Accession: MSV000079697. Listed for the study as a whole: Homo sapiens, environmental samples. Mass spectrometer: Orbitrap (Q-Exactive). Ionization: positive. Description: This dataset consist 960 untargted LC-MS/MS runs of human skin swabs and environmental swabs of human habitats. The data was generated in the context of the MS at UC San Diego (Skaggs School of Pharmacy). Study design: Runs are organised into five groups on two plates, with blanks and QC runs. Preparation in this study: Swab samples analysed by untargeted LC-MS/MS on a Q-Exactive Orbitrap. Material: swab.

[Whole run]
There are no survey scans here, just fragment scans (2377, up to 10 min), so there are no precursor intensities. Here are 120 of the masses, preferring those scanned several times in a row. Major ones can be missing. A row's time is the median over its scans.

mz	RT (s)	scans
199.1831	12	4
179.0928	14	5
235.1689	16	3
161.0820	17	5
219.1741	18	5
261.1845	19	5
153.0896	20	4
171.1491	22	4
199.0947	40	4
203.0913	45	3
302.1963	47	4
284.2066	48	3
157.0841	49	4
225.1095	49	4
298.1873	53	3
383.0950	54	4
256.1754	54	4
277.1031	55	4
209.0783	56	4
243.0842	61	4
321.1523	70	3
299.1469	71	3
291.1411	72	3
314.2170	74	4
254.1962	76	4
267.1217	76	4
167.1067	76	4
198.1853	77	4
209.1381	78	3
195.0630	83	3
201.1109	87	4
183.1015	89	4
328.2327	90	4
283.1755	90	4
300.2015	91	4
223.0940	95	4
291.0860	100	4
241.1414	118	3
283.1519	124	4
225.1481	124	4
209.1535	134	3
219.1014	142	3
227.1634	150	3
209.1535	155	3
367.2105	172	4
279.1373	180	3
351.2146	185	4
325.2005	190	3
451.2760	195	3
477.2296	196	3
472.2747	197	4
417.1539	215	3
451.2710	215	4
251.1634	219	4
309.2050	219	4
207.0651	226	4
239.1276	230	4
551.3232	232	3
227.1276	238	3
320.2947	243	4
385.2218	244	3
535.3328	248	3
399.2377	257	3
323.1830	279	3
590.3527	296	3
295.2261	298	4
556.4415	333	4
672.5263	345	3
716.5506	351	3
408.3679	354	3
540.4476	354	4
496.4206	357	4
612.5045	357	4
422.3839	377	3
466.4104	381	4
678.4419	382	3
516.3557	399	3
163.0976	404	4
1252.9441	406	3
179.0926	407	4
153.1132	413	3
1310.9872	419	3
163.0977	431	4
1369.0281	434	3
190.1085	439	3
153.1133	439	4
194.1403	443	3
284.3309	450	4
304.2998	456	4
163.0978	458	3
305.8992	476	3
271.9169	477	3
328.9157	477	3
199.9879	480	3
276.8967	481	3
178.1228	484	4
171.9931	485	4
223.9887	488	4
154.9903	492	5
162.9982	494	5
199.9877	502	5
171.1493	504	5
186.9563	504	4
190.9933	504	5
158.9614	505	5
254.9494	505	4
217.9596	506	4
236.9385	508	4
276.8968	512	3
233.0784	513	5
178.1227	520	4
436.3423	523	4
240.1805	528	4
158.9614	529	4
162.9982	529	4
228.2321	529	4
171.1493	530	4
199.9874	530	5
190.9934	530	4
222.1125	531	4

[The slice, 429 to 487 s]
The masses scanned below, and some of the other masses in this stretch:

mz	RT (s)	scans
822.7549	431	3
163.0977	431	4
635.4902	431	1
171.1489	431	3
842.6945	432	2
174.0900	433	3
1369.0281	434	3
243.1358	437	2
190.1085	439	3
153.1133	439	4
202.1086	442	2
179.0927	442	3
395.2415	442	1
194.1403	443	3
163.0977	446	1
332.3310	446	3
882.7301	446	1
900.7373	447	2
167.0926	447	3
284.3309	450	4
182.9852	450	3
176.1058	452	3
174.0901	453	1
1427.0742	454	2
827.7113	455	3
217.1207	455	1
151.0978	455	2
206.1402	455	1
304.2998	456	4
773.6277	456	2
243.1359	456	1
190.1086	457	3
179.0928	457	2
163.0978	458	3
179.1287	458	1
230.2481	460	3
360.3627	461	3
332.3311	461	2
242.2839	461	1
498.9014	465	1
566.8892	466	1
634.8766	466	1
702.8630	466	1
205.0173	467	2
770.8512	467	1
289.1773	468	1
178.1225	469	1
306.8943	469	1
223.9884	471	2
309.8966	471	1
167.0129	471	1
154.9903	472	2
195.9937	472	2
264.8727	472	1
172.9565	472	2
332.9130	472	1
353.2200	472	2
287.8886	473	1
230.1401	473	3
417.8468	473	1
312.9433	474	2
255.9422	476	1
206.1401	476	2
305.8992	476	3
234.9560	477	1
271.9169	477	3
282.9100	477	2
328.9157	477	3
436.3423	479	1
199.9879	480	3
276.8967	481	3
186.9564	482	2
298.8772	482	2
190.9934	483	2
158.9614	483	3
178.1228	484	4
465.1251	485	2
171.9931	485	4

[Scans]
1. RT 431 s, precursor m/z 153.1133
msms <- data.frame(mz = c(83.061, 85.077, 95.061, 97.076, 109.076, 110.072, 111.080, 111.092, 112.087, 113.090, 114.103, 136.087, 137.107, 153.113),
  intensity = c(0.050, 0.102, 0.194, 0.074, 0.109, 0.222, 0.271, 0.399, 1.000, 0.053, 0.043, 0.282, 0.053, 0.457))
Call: The ion is C7H13N4+. Confidence 1.00.
Annotated peaks:
153.113 C7H13N4+ precursor
136.087 C7H10N3+ (loss of NH3)
114.103 C5H12N3+ (loss of C2HN)
112.087 C5H10N3+ (loss of C2H3N)
111.092 C6H11N2+ (loss of CH2N2)
110.072 C5H8N3+ (loss of C2H5N)
109.076 C6H9N2+ (loss of CH4N2)
97.076 C5H9N2+ (loss of C2H4N2)
95.061 C5H7N2+ (loss of C2H6N2)
85.077 C4H9N2+ (loss of C3H4N2)
83.061 C4H7N2+ (loss of C3H6N2)

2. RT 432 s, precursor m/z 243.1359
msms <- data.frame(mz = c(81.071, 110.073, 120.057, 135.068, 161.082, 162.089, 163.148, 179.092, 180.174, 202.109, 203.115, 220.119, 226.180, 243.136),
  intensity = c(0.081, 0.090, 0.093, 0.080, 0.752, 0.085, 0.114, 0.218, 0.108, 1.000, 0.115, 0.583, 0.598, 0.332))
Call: The ion is C12H15N6+. This ion alone may not settle the call. Confidence 0.95.
Annotated peaks:
243.136 C12H15N6+ precursor
202.109 C10H12N5+ (loss of C2H3N)
161.082 C8H9N4+ (loss of C4H6N2)

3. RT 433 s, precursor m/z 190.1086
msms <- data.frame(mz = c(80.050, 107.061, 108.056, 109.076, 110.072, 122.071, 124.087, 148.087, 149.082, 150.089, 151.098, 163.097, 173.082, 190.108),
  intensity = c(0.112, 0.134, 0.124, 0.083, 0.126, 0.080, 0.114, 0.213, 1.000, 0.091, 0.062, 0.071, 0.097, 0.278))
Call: The ion is C9H12N5+. Confidence 0.97.
Annotated peaks:
190.108 C9H12N5+ precursor
173.082 C9H9N4+ (loss of NH3)
163.097 C8H11N4+ (loss of HCN)
151.098 C7H11N4+ (loss of C2HN)
149.082 C7H9N4+ (loss of C2H3N)
148.087 C8H10N3+ (loss of CH2N2)
124.087 C6H10N3+ (loss of C3H2N2)
122.071 C6H8N3+ (loss of C3H4N2)
110.072 C5H8N3+ (loss of C4H4N2)
109.076 C6H9N2+ (loss of C3H3N3)
108.056 C5H6N3+ (loss of C4H6N2)
107.061 C6H7N2+ (loss of C3H5N3)
80.050 C5H6N+ (loss of C4H6N4)

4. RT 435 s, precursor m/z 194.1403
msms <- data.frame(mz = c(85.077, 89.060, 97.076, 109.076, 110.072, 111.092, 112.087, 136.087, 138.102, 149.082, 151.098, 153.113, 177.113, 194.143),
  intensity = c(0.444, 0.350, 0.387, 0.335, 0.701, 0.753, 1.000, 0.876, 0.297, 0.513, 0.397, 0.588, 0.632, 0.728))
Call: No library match. No confident formula. Precursor loses NH3 to 177.113, C2H7N to 149.082. Low-mass fragments fit 153.113 C7H13N4+, 138.102 C7H12N3+, 136.087 C7H10N3+, 111.092 C6H11N2+, 109.076 C6H9N2+, 97.076 C5H9N2+, 89.060 C4H9O2+, 85.077 C4H9N2+. Commonly read as 89.060 (polyethylene glycol unit), though other structures fit.

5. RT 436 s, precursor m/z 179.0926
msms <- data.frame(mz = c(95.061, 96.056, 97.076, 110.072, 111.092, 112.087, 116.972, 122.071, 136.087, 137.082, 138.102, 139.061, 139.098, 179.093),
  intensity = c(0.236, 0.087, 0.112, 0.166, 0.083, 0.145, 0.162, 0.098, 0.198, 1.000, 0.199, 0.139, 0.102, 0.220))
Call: C8H11N4O+; most likely C8H10N4O as [M+H]+. No structure assigned. Confidence 0.83.
Annotated peaks:
179.093 C8H11N4O+ precursor
139.061 C5H7N4O+ (loss of C3H4)
137.082 C6H9N4+ (loss of C2H2O)
136.087 C7H10N3+ (loss of HNCO)
122.071 C6H8N3+ (loss of C2H3NO)
112.087 C5H10N3+ (loss of C3HNO)
111.092 C6H11N2+ (loss of C2N2O)
110.072 C5H8N3+ (loss of C3H3NO)
97.076 C5H9N2+ (loss of C3H2N2O)
96.056 C4H6N3+ (loss of C4H5NO)
95.061 C5H7N2+ (loss of C3H4N2O)

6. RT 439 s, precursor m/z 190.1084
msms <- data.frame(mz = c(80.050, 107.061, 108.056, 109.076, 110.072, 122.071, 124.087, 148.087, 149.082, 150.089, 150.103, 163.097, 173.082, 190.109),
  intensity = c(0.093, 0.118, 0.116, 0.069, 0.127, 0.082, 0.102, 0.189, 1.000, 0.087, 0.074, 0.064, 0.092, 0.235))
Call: The ion is C9H12N5+. Confidence 0.97.
Annotated peaks:
190.109 C9H12N5+ precursor
173.082 C9H9N4+ (loss of NH3)
163.097 C8H11N4+ (loss of HCN)
150.103 C8H12N3+ (loss of CN2)
149.082 C7H9N4+ (loss of C2H3N)
148.087 C8H10N3+ (loss of CH2N2)
124.087 C6H10N3+ (loss of C3H2N2)
122.071 C6H8N3+ (loss of C3H4N2)
110.072 C5H8N3+ (loss of C4H4N2)
109.076 C6H9N2+ (loss of C3H3N3)
108.056 C5H6N3+ (loss of C4H6N2)
107.061 C6H7N2+ (loss of C3H5N3)
80.050 C5H6N+ (loss of C4H6N4)

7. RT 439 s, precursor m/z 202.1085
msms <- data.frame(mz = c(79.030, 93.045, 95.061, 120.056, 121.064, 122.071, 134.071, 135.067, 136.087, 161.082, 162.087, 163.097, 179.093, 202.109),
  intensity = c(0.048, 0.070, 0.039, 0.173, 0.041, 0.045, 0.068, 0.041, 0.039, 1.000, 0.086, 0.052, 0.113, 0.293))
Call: The ion is C10H12N5+. Confidence 0.99.
Annotated peaks:
202.109 C10H12N5+ precursor
163.097 C8H11N4+ (loss of C2HN)
161.082 C8H9N4+ (loss of C2H3N)
135.067 C6H7N4+ (loss of C4H5N)
134.071 C7H8N3+ (loss of C3H4N2)
122.071 C6H8N3+ (loss of C4H4N2)
120.056 C6H6N3+ (loss of C4H6N2)
93.045 C5H5N2+ (loss of C5H7N3)
79.030 C4H3N2+ (loss of C6H9N3)

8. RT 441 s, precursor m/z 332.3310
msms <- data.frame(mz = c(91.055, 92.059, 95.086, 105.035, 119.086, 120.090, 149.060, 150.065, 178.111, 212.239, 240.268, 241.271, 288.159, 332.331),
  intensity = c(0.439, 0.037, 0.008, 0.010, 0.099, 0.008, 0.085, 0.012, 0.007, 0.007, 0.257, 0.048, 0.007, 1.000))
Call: The ion is C23H42N+. Confidence 1.00. Class: Benzene and substituted derivatives.
Annotated peaks:
332.331 C23H42N+ precursor
240.268 C16H34N+ (loss of C7H8)
119.086 C9H11+
91.055 C7H7+

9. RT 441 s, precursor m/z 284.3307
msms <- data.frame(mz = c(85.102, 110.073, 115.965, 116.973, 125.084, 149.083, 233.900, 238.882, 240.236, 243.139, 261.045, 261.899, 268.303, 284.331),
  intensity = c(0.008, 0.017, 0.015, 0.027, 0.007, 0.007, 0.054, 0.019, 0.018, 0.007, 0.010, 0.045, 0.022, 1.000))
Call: The ion is C19H42N+. A better scan would help confirm this.

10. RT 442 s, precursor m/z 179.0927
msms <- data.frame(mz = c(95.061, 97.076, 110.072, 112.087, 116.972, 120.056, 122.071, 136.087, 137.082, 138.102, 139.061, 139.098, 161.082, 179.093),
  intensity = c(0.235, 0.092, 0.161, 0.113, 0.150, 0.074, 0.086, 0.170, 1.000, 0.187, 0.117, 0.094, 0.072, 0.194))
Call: C8H11N4O+; most likely C8H10N4O as [M+H]+. No structure assigned. Confidence 0.84.
Annotated peaks:
179.093 C8H11N4O+ precursor
161.082 C8H9N4+ (loss of H2O)
139.061 C5H7N4O+ (loss of C3H4)
137.082 C6H9N4+ (loss of C2H2O)
136.087 C7H10N3+ (loss of HNCO)
122.071 C6H8N3+ (loss of C2H3NO)
120.056 C6H6N3+ (loss of C2H5NO)
112.087 C5H10N3+ (loss of C3HNO)
110.072 C5H8N3+ (loss of C3H3NO)
97.076 C5H9N2+ (loss of C3H2N2O)
95.061 C5H7N2+ (loss of C3H4N2O)

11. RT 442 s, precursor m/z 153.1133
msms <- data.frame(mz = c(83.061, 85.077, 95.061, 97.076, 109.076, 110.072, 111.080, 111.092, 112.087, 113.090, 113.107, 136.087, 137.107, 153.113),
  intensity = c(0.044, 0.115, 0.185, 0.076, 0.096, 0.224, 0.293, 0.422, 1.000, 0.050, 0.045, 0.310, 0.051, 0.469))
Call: The ion is C7H13N4+. Confidence 1.00.
Annotated peaks:
153.113 C7H13N4+ precursor
136.087 C7H10N3+ (loss of NH3)
113.107 C6H13N2+ (loss of CN2)
112.087 C5H10N3+ (loss of C2H3N)
111.092 C6H11N2+ (loss of CH2N2)
110.072 C5H8N3+ (loss of C2H5N)
109.076 C6H9N2+ (loss of CH4N2)
97.076 C5H9N2+ (loss of C2H4N2)
95.061 C5H7N2+ (loss of C2H6N2)
85.077 C4H9N2+ (loss of C3H4N2)
83.061 C4H7N2+ (loss of C3H6N2)

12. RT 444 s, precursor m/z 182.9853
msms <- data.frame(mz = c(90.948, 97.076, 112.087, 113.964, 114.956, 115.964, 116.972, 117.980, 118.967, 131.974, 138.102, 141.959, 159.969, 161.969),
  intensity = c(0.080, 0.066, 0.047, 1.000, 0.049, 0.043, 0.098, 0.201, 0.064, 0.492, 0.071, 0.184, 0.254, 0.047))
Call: Likely inorganic or metal-containing ion. Confidence 0.80.

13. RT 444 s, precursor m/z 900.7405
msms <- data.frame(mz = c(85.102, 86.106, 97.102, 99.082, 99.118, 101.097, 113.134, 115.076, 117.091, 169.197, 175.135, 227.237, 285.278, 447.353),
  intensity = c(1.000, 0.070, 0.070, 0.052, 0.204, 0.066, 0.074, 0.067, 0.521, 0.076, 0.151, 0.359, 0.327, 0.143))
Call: Best ion formula, uncertain: C54H103KNO6+. This ion alone may not settle the call. Confidence 0.81.
Annotated peaks:
285.278 C18H37O2+
227.237 C15H31O+
175.135 C12H17N+•
117.091 C6H13O2+
85.102 C6H13+

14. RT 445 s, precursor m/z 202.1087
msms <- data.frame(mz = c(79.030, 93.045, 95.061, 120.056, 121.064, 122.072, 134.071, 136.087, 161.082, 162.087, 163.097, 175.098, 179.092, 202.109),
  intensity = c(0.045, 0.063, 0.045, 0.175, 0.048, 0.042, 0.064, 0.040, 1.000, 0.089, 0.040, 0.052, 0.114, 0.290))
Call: The ion is C10H12N5+. Confidence 0.99.
Annotated peaks:
202.109 C10H12N5+ precursor
175.098 C9H11N4+ (loss of HCN)
163.097 C8H11N4+ (loss of C2HN)
161.082 C8H9N4+ (loss of C2H3N)
134.071 C7H8N3+ (loss of C3H4N2)
122.072 C6H8N3+ (loss of C4H4N2)
120.056 C6H6N3+ (loss of C4H6N2)
95.061 C5H7N2+ (loss of C5H5N3)
93.045 C5H5N2+ (loss of C5H7N3)
79.030 C4H3N2+ (loss of C6H9N3)

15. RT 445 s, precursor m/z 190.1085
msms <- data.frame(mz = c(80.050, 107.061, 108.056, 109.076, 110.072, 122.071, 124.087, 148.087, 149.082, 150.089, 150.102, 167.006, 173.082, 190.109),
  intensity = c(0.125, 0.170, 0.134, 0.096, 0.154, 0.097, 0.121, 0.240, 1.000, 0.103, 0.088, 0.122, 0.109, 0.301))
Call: The ion is C9H12N5+. Confidence 0.97.
Annotated peaks:
190.109 C9H12N5+ precursor
173.082 C9H9N4+ (loss of NH3)
150.102 C8H12N3+ (loss of CN2)
149.082 C7H9N4+ (loss of C2H3N)
148.087 C8H10N3+ (loss of CH2N2)
124.087 C6H10N3+ (loss of C3H2N2)
122.071 C6H8N3+ (loss of C3H4N2)
110.072 C5H8N3+ (loss of C4H4N2)
109.076 C6H9N2+ (loss of C3H3N3)
108.056 C5H6N3+ (loss of C4H6N2)
107.061 C6H7N2+ (loss of C3H5N3)
80.050 C5H6N+ (loss of C4H6N4)

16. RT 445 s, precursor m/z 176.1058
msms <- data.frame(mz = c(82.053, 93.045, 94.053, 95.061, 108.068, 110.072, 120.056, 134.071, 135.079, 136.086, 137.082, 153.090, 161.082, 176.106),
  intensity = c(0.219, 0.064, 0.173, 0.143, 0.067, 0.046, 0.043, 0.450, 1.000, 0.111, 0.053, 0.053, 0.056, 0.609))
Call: Best ion formula, uncertain: C11H14NO+. A better scan would help confirm this.

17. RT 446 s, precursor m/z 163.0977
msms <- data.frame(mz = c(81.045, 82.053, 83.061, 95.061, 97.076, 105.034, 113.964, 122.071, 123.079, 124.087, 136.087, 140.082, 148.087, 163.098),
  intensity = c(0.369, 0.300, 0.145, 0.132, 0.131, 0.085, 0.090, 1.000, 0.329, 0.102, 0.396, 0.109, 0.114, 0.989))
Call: The ion is C8H11N4+. Confidence 1.00.
Annotated peaks:
163.098 C8H11N4+ precursor
136.087 C7H10N3+ (loss of HCN)
124.087 C6H10N3+ (loss of C2HN)
123.079 C6H9N3+•
122.071 C6H8N3+ (loss of C2H3N)
97.076 C5H9N2+ (loss of C3H2N2)
95.061 C5H7N2+ (loss of C3H4N2)
83.061 C4H7N2+ (loss of C4H4N2)
81.045 C4H5N2+ (loss of C4H6N2)

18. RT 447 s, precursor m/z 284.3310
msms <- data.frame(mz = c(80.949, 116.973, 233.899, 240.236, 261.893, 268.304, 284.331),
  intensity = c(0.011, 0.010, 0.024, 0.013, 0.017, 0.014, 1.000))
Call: The ion is C19H42N+. A better scan would help confirm this.

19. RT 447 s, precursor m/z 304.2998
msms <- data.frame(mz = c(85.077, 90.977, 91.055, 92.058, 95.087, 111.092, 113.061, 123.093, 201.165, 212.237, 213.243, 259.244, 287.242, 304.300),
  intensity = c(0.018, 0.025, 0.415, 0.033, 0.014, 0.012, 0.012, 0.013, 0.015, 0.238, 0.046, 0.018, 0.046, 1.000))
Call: [M]+ of C21H38N; probably Benzododecinium, CCCCCCCCCCCC[N+](C)(C)Cc1ccccc1 or a near isomer. Confidence 0.90. Class: Benzene and substituted derivatives. A better scan would help confirm this.
Annotated peaks:
304.300 C21H38N+ precursor
212.237 C14H30N+ (loss of C7H8)
91.055 C7H7+

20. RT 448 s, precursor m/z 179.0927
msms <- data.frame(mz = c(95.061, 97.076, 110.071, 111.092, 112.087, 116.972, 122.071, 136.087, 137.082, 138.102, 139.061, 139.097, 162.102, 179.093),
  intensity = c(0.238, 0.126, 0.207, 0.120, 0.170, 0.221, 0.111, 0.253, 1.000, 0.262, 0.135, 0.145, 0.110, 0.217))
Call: C8H11N4O+; most likely C8H10N4O as [M+H]+. No structure assigned. Confidence 0.83.
Annotated peaks:
179.093 C8H11N4O+ precursor
139.061 C5H7N4O+ (loss of C3H4)
137.082 C6H9N4+ (loss of C2H2O)
136.087 C7H10N3+ (loss of HNCO)
122.071 C6H8N3+ (loss of C2H3NO)
112.087 C5H10N3+ (loss of C3HNO)
111.092 C6H11N2+ (loss of C2N2O)
110.071 C5H8N3+ (loss of C3H3NO)
97.076 C5H9N2+ (loss of C3H2N2O)
95.061 C5H7N2+ (loss of C3H4N2O)

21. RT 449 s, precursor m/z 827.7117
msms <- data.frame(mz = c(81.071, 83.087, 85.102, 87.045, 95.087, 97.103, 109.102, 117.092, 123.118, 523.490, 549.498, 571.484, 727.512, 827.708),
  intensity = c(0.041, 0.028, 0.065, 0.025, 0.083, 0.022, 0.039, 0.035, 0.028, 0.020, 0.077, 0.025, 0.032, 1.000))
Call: Best ion formula, uncertain: C53H95O6+. A better scan would help confirm this.

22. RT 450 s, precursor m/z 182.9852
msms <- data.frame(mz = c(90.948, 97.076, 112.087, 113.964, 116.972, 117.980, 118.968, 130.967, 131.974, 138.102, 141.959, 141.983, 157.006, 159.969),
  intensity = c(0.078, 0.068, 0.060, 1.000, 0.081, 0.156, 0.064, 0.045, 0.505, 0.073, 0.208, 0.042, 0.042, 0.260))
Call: Likely inorganic or metal-containing ion. Confidence 0.80.

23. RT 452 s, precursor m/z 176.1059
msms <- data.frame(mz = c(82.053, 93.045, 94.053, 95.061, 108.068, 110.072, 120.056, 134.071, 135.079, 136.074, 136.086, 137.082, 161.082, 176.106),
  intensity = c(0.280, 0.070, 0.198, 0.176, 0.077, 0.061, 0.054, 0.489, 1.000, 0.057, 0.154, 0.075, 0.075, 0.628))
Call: Best ion formula, uncertain: C11H14NO+. A better scan would help confirm this.

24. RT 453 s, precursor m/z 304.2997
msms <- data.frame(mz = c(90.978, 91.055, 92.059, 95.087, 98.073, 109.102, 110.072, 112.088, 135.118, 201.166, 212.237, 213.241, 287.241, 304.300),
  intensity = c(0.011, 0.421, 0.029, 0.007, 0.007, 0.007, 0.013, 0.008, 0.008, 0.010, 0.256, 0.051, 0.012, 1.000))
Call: C21H38N+; most likely C21H38N as [M]+. No structure assigned. A better scan would help confirm this. Confidence 0.84.
Annotated peaks:
304.300 C21H38N+ precursor
212.237 C14H30N+ (loss of C7H8)
91.055 C7H7+

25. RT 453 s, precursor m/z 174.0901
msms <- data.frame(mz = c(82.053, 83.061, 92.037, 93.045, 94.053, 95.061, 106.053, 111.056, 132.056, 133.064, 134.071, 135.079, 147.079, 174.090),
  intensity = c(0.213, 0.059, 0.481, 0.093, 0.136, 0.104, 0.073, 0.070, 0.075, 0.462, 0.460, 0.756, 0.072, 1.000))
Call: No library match. No confident formula. Low-mass fragments fit 132.056 C7H6N3+.

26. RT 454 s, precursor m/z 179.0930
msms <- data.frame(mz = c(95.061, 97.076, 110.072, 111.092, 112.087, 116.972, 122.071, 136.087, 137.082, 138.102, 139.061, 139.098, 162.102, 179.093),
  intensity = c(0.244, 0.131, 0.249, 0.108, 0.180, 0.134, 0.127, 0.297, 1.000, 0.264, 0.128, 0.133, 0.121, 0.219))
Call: Best ion formula, uncertain: C8H11N4O+. Confidence 0.88.
Annotated peaks:
179.093 C8H11N4O+ precursor
139.061 C5H7N4O+ (loss of C3H4)
137.082 C6H9N4+ (loss of C2H2O)
136.087 C7H10N3+ (loss of HNCO)
122.071 C6H8N3+ (loss of C2H3NO)
112.087 C5H10N3+ (loss of C3HNO)
111.092 C6H11N2+ (loss of C2N2O)
110.072 C5H8N3+ (loss of C3H3NO)
97.076 C5H9N2+ (loss of C3H2N2O)
95.061 C5H7N2+ (loss of C3H4N2O)

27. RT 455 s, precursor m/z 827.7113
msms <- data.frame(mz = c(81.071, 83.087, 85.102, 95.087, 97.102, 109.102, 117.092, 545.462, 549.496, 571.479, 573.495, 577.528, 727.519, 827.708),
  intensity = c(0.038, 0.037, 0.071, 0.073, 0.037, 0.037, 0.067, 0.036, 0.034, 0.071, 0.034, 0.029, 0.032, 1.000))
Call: Best ion formula, uncertain: C53H95O6+. This ion alone may not settle the call.

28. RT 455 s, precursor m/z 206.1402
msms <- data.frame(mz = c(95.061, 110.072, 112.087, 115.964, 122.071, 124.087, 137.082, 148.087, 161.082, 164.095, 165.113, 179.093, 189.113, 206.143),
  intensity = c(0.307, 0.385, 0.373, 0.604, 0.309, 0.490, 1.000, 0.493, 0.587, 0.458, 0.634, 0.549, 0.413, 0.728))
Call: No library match. No confident formula. Precursor loses NH3 to 189.113, C2H7N to 161.082. Low-mass fragments fit 148.087 C8H10N3+, 95.061 C5H7N2+.

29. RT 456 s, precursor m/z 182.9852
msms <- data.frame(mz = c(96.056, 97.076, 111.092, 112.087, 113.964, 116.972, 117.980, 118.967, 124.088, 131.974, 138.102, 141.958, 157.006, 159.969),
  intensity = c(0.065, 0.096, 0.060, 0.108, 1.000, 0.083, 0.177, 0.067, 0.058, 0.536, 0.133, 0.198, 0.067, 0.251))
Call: Likely inorganic or metal-containing ion. Confidence 0.80.

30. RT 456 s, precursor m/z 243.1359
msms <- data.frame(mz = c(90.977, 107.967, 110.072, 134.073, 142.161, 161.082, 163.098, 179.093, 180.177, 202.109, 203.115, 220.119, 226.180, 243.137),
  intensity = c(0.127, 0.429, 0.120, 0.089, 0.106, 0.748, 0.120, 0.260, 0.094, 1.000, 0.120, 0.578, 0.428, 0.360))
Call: The ion is C12H15N6+. This ion alone may not settle the call.

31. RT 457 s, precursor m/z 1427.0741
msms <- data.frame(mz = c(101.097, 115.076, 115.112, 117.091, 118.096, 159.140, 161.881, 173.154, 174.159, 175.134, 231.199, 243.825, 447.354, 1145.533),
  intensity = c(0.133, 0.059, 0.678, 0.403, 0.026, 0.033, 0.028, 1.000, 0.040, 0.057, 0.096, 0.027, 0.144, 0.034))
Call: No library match. No confident formula. Low-mass fragments fit 117.091 C6H13O2+, 115.112 C7H15O+.

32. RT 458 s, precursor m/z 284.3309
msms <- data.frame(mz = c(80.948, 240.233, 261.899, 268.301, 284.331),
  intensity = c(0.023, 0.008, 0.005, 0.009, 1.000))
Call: The ion is C19H42N+.

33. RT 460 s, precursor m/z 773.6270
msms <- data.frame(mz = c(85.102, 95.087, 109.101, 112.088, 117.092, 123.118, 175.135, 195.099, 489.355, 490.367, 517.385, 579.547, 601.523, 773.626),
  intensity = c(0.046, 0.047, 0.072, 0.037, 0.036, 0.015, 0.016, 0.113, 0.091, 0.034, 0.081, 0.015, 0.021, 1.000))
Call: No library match. No confident formula. Low-mass fragments fit 109.101 C8H13+.

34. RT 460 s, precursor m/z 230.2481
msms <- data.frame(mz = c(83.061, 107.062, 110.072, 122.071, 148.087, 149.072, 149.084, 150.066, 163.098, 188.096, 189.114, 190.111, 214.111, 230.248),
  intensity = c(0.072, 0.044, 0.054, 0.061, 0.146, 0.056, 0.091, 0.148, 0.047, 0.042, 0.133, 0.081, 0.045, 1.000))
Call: Best ion formula, uncertain: C14H32NO+. A better scan would help confirm this.

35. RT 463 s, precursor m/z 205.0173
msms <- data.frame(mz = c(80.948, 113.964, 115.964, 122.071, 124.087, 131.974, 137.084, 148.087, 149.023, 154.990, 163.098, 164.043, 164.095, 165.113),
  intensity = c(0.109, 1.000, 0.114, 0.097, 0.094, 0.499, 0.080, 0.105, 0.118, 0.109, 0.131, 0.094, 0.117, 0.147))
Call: Probably not a sample metabolite as such: iron adduct ion, FeC7H9N4+. Confidence 0.77.

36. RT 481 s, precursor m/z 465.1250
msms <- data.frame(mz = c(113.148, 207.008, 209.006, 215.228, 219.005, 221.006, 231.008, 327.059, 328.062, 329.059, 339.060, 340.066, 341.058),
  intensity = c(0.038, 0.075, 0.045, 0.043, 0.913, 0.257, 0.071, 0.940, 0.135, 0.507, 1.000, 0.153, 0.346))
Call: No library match. Formula candidates: C20H25N4O5S2+ 0.15.

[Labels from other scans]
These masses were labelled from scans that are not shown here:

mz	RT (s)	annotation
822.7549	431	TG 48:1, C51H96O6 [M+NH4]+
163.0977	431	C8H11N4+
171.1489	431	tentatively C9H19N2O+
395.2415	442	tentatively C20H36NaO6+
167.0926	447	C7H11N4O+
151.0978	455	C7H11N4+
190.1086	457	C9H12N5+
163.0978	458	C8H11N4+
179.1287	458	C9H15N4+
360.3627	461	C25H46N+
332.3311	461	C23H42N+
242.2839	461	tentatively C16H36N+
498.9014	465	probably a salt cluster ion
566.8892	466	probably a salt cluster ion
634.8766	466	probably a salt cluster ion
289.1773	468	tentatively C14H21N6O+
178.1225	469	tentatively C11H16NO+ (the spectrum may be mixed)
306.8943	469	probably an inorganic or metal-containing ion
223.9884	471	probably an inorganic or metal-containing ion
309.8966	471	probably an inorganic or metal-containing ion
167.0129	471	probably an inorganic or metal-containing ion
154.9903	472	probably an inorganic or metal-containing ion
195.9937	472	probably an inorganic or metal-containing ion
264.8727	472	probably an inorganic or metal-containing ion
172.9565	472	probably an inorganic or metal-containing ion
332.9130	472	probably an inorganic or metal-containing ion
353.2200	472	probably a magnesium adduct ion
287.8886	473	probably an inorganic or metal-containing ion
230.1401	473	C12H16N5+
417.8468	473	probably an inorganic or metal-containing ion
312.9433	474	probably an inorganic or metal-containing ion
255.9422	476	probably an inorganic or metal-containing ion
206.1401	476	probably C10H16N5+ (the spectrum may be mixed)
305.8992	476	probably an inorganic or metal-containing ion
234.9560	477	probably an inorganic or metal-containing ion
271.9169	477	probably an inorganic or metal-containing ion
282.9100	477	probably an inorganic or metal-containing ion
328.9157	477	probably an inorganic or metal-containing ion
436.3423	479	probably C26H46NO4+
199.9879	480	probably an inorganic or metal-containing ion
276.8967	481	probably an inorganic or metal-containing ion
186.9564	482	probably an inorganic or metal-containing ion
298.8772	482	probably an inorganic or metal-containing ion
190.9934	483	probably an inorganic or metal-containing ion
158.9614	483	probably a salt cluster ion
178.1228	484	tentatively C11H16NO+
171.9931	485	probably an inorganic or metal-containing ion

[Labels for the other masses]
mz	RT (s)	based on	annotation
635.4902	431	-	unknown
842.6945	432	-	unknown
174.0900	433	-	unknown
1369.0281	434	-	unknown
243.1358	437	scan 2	probably C12H15N6+
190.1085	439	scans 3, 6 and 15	C9H12N5+
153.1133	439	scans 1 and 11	C7H13N4+
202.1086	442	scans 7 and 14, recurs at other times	C10H12N5+ (perhaps background, or a peak's tail)
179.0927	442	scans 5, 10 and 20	probably C8H10N4O [M+H]+
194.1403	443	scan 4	unknown
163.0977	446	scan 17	C8H11N4+
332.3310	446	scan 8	C23H42N+
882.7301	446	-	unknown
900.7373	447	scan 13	tentatively C54H103KNO6+
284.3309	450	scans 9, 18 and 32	probably C19H42N+
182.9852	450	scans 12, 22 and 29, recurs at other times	probably an inorganic or metal-containing ion (perhaps background, or a peak's tail)
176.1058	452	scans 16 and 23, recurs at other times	tentatively C11H14NO+ (perhaps background, or a peak's tail)
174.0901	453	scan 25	unknown
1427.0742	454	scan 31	unknown
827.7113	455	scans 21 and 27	tentatively C53H95O6+
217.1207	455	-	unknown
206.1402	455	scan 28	unknown
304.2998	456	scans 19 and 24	likely Benzododecinium or an isomer, C21H38N [M]+, usually a lab contaminant
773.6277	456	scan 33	unknown
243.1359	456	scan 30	probably C12H15N6+
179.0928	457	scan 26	tentatively C8H11N4O+
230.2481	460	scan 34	tentatively C14H32NO+
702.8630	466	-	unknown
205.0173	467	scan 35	probably an iron adduct ion
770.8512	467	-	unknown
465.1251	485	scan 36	unknown